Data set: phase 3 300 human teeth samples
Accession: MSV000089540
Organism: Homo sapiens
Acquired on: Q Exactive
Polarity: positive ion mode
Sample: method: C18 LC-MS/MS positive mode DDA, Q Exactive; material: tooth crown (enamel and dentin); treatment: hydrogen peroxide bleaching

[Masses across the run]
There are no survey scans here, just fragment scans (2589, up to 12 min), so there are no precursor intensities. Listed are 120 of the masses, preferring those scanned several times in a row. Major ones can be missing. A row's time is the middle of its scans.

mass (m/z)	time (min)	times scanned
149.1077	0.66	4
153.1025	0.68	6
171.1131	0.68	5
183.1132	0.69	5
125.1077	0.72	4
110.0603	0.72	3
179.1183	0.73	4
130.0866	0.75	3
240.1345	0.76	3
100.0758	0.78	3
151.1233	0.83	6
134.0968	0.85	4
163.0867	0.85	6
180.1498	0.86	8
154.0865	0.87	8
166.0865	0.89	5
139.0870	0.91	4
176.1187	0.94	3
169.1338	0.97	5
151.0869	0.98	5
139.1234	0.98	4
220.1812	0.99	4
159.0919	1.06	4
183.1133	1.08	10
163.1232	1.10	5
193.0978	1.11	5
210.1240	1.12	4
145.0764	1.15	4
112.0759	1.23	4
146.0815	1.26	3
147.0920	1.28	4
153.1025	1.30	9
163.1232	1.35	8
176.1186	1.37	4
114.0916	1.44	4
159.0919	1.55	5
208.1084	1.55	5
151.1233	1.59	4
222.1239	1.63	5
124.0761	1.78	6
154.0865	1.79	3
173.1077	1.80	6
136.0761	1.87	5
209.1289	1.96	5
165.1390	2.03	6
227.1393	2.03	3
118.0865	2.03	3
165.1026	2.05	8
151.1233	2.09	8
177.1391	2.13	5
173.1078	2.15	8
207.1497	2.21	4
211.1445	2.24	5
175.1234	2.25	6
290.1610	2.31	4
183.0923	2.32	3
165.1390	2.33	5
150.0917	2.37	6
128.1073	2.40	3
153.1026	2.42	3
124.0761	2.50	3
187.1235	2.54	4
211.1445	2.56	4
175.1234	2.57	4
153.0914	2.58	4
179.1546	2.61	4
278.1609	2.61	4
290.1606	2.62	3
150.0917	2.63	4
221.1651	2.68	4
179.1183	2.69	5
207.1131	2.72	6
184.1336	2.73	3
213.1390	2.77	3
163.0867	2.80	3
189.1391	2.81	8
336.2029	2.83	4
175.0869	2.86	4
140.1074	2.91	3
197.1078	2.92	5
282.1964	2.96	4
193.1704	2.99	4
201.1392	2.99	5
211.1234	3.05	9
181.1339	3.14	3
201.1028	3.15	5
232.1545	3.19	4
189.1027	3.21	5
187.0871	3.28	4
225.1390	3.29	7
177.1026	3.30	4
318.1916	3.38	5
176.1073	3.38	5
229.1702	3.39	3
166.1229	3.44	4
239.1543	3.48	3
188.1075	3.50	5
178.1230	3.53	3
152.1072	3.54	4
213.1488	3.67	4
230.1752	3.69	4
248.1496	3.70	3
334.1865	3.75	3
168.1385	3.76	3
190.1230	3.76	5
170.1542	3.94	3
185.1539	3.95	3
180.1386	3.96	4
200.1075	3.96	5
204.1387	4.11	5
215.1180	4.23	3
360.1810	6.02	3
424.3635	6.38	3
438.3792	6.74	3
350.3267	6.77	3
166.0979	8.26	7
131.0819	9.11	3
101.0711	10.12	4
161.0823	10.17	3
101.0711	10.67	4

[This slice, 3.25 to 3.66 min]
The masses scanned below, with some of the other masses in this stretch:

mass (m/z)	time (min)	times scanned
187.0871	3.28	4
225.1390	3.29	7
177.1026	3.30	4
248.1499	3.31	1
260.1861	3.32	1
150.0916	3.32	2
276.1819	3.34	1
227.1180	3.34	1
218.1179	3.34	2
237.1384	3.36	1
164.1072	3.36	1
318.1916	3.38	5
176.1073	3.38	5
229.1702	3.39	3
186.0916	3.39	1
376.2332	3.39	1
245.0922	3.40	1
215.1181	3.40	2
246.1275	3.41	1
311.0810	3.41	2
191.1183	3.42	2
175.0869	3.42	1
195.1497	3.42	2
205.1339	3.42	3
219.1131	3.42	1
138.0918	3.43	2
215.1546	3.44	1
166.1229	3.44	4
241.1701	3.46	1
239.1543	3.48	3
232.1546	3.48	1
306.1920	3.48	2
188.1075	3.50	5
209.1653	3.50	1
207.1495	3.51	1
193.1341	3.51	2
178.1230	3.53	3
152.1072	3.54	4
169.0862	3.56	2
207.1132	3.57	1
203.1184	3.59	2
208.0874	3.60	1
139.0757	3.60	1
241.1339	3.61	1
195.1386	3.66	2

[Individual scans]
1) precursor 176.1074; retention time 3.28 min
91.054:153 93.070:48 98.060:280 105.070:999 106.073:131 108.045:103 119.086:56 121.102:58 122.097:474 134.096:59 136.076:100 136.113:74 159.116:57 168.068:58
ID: Peaks explained: 122.097 C8H12N+, 105.070 C8H9+, 98.060 C5H8NO+. The ion is C11H14NO+. (p = 1.00)

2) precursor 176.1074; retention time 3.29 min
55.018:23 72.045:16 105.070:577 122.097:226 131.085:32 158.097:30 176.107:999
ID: The ion is C11H14NO+. (p = 1.00)

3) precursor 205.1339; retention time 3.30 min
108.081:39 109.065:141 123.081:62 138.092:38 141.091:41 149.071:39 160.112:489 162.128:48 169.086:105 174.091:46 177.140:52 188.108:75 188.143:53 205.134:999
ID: The ion is C12H17N2O+. (p = 0.97)

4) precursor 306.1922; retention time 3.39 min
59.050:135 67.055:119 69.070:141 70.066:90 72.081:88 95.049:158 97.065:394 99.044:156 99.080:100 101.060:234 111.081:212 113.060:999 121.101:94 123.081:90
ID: Fragments: 113.060 C6H9O2+, 101.060 C5H9O2+, 97.065 C6H9O+. Likely formula C14H24O6 ([M+NH4]+, ion C14H28NO6+). (p = 0.94)

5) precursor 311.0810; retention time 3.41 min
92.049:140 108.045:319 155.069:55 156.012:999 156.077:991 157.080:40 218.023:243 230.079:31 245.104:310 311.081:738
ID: Level 2: Sulfadimethoxine | C12H14N4O4S | [M+H]+ | COc1cc(NS(=O)(=O)c2ccc(N)cc2)nc(OC)n1. Belongs to Benzenoids > Benzene and substituted derivatives.

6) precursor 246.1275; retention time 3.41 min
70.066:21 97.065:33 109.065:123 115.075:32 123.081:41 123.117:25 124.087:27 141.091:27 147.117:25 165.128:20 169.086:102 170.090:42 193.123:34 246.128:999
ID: Small ions: 141.091 C8H13O2+, 123.081 C8H11O+, 115.075 C6H11O2+, 109.065 C7H9O+, 97.065 C6H9O+. Formula: undetermined. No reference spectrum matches.

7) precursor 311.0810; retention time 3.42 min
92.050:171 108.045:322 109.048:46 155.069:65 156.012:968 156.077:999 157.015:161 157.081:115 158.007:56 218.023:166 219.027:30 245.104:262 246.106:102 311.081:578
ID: Peaks explained: 245.104 C12H13N4O2+, 218.023 C6H8N3O4S+, 156.077 C6H10N3O2+, 156.012 C6H6NO2S+, 108.045 C6H6NO+, 92.050 C6H6N+. [M+H]+ of Sulfadimethoxine (C12H14N4O4S); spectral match. COc1cc(NS(=O)(=O)c2ccc(N)cc2)nc(OC)n1 The spectrum does not separate it from Sulfadoxine (COc1ncnc(NS(=O)(=O)c2ccc(N)cc2)c1OC). Belongs to Benzenoids > Benzene and substituted derivatives.

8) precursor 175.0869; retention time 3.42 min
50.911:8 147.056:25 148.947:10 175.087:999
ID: Likely formula C10H10N2O ([M+H]+, ion C10H11N2O+). (p = 0.90).
Possible structures for C10H10N2O [M+H]+ (probability):
  1-ethylquinazolin-4-one, CCn1cnc(=O)c2ccccc21 8%
  6-ethoxycinnoline, CCOc1ccc2nnccc2c1 7%
  3-ethoxy-1,5-naphthyridine, CCOc1cnc2cccnc2c1 5%
  something else 80%

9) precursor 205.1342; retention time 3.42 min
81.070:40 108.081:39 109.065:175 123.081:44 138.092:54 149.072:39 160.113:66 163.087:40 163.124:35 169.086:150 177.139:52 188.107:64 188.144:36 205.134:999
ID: The ion is C12H17N2O+. (p = 0.97)

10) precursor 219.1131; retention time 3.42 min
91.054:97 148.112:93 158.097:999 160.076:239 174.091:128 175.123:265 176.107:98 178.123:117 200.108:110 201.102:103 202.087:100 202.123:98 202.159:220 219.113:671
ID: Likely formula C12H14N2O2 ([M+H]+, ion C12H15N2O2+). (p = 1.00).
Possible structures for C12H14N2O2 [M+H]+ (probability):
  1-Methyltryptophan, Cn1cc(CC(N)C(=O)O)c2ccccc21 14%
  1-(1H-indol-3-yl)propan-2-ylcarbamic acid, CC(Cc1c[nH]c2ccccc12)NC(=O)O 6%
  5-Methyl-DL-tryptophan, Cc1ccc2[nH]cc(CC(N)C(=O)O)c2c1 4%
  something else 76%

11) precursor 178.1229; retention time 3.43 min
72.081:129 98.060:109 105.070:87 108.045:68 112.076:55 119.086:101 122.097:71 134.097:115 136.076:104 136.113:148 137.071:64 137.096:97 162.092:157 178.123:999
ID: The ion is C11H16NO+. (p = 1.00)

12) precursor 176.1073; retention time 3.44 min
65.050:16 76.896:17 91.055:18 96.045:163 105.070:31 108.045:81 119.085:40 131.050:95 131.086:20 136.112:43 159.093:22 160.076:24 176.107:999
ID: The ion is C11H14NO+. (p = 1.00)

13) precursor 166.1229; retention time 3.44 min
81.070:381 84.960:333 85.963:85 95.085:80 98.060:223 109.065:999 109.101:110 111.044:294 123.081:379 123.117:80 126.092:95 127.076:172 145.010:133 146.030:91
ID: The ion is C10H16NO+. (p = 0.99)

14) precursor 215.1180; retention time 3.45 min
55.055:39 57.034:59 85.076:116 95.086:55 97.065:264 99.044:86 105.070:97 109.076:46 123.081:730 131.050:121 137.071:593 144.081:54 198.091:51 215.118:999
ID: The ion is C13H15N2O+. (p = 0.97)

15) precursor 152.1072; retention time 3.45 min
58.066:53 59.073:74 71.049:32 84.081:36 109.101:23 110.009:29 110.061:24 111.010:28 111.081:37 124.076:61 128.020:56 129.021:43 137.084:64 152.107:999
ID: The ion is C9H14NO+. (p = 0.99)

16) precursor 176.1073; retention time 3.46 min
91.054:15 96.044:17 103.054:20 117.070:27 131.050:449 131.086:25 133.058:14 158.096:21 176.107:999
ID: Fragment formulas: 131.086 C10H11+, 131.050 C9H7O+, 117.070 C9H9+. The ion is C11H14NO+. (p = 1.00)

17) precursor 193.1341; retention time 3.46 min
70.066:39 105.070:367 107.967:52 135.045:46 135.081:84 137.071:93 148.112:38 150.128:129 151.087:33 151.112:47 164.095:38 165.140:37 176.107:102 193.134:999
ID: Assigned ions: 176.107 C11H14NO+, 151.112 C10H15O+, 150.128 C10H16N+, 137.071 C7H9N2O+, 135.081 C9H11O+, 105.070 C8H9+. The ion is C11H17N2O+. (p = 0.97)

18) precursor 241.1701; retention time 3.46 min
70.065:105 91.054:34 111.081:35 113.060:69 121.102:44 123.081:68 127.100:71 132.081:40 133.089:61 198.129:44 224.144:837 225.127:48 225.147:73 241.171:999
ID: The ion is C16H21N2+. (p = 0.99)

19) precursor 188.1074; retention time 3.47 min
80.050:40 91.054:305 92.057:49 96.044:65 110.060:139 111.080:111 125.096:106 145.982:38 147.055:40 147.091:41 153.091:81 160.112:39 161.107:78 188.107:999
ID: The ion is C12H14NO+. (p = 0.95)

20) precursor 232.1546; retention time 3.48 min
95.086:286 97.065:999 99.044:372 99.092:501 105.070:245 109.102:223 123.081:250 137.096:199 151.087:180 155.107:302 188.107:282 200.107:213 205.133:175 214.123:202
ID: Assigned ions: 155.107 C9H15O2+, 123.081 C8H11O+, 105.070 C8H9+, 99.044 C5H7O2+, 97.065 C6H9O+, 95.086 C7H11+. Likely formula C11H18O4 ([M+NH4]+, ion C11H22NO4+). (p = 0.91)

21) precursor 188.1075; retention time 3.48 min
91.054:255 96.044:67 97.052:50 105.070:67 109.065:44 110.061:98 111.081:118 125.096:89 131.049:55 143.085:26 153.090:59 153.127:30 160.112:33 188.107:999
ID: The ion is C12H14NO+. (p = 0.98)

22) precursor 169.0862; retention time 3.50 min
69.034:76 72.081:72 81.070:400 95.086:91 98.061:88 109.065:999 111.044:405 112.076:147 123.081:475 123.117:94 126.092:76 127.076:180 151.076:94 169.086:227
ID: Assigned product ions: 123.081 C8H11O+, 111.044 C6H7O2+, 109.065 C7H9O+. The ion is C9H13O3+. (p = 1.00)

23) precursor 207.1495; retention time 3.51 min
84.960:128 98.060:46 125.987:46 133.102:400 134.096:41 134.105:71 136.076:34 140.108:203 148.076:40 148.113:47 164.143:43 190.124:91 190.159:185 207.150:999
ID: Likely formula C12H18N2O ([M+H]+, ion C12H19N2O+). (p = 0.94)

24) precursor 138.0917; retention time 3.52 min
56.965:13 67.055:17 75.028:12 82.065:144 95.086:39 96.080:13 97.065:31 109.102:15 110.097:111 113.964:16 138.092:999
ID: The ion is C8H12NO+. (p = 0.94)

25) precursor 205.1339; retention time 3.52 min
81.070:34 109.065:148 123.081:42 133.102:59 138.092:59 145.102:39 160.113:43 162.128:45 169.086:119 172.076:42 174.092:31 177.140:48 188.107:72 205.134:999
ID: The ion is C12H17N2O+. (p = 0.97)

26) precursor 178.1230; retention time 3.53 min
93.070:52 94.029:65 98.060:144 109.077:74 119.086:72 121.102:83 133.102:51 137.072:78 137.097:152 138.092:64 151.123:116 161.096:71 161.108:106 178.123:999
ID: Assigned product ions: 161.096 C11H13O+, 137.097 C9H13O+, 121.102 C9H13+, 119.086 C9H11+, 98.060 C5H8NO+, 94.029 C5H4NO+. The ion is C11H16NO+. (p = 0.97)

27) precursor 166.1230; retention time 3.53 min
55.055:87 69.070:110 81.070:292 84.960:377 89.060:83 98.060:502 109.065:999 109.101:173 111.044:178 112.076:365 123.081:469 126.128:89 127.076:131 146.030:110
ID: Assigned ions: 109.065 C7H9O+, 98.060 C5H8NO+. The ion is C10H16NO+. (p = 0.99)

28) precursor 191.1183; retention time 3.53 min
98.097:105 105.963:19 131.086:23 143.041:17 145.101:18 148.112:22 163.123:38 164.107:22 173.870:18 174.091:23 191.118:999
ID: Likely formula C11H14N2O ([M+H]+, ion C11H15N2O+). (p = 0.75).
Possible structures for C11H14N2O [M+H]+ (probability):
  5-(3-piperidin-1-ylprop-1-ynyl)-1,3-oxazole, C(#Cc1cnco1)CN1CCCCC1 8%
  3-methyl-3,4-dihydro-1H-isoquinoline-2-carboxamide, CC1Cc2ccccc2CN1C(N)=O 5%
  2,3,4,5,6,7,8,9-octahydropyrido[3,4-b]indol-1-one, O=C1NCCc2c1[nH]c1c2CCCC1 3%
  something else 84%

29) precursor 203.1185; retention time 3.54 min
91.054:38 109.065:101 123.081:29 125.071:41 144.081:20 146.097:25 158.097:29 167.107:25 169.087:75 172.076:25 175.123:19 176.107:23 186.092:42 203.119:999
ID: The ion is C12H15N2O+. (p = 0.92)

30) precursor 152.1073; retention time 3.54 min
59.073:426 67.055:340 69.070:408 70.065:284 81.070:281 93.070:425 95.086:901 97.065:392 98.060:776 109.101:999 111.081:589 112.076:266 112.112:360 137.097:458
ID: The ion is C9H14NO+. (p = 0.97)

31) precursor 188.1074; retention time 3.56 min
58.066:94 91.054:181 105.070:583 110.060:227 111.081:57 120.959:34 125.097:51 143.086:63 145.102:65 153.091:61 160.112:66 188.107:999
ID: The ion is C12H14NO+. (p = 0.98)

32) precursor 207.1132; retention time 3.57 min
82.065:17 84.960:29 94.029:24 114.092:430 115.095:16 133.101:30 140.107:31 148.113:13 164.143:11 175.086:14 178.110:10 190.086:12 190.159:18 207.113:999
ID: Assigned ions: 140.107 C8H14NO+, 133.101 C10H13+, 114.092 C6H12NO+, 94.029 C5H4NO+, 82.065 C5H8N+. The ion is C11H15N2O2+. (p = 0.99).
Possible structures for C11H16N2O3 [M+H-H2O]+ (probability):
  COC1CC(CO)N(C(=O)c2ccc[nH]2)C1 21%
  something else 79%

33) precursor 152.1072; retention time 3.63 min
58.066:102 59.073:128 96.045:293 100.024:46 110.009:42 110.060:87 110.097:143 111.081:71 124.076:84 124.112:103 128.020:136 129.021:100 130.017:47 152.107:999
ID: The ion is C9H14NO+. (p = 0.99)

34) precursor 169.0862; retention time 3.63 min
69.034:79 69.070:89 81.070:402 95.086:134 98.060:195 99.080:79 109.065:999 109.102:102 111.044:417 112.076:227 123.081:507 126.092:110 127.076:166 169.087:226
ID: The ion is C9H13O3+. (p = 1.00)

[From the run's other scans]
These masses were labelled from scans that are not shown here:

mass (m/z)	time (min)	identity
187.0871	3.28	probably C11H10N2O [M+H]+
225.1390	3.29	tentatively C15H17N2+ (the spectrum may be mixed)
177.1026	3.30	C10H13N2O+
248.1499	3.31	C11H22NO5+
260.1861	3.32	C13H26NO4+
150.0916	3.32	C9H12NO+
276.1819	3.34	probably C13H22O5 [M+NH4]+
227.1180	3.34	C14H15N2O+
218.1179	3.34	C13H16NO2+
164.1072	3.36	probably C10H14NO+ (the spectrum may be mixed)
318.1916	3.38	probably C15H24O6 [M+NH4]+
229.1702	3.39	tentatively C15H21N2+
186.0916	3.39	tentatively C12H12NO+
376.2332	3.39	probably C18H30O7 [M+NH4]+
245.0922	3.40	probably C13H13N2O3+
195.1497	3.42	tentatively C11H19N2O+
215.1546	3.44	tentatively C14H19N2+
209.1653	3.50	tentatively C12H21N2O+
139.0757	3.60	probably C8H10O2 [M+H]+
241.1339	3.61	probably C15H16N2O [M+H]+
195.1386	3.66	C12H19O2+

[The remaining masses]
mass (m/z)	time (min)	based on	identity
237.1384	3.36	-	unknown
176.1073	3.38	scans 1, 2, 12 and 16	C11H14NO+
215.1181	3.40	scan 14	C13H15N2O+
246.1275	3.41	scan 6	unknown
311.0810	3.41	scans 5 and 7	putatively Sulfadimethoxine, C12H14N4O4S [M+H]+, often an added standard
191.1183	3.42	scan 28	probably C11H14N2O [M+H]+
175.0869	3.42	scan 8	probably C10H10N2O [M+H]+
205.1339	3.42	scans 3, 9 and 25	C12H17N2O+
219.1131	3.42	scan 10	probably C12H14N2O2 [M+H]+
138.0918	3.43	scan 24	C8H12NO+
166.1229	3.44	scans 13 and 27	C10H16NO+
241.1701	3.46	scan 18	C16H21N2+
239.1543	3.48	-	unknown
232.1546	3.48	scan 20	probably C11H18O4 [M+NH4]+
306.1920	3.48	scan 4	probably C14H24O6 [M+NH4]+
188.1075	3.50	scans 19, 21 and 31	C12H14NO+
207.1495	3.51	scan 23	probably C12H18N2O [M+H]+
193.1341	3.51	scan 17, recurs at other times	C11H17N2O+ (perhaps background, or a peak's tail)
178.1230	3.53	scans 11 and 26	C11H16NO+
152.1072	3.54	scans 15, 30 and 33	C9H14NO+
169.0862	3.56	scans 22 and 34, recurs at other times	C9H13O3+ (perhaps background, or a peak's tail)
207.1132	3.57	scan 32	C11H15N2O2+
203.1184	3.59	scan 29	C12H15N2O+
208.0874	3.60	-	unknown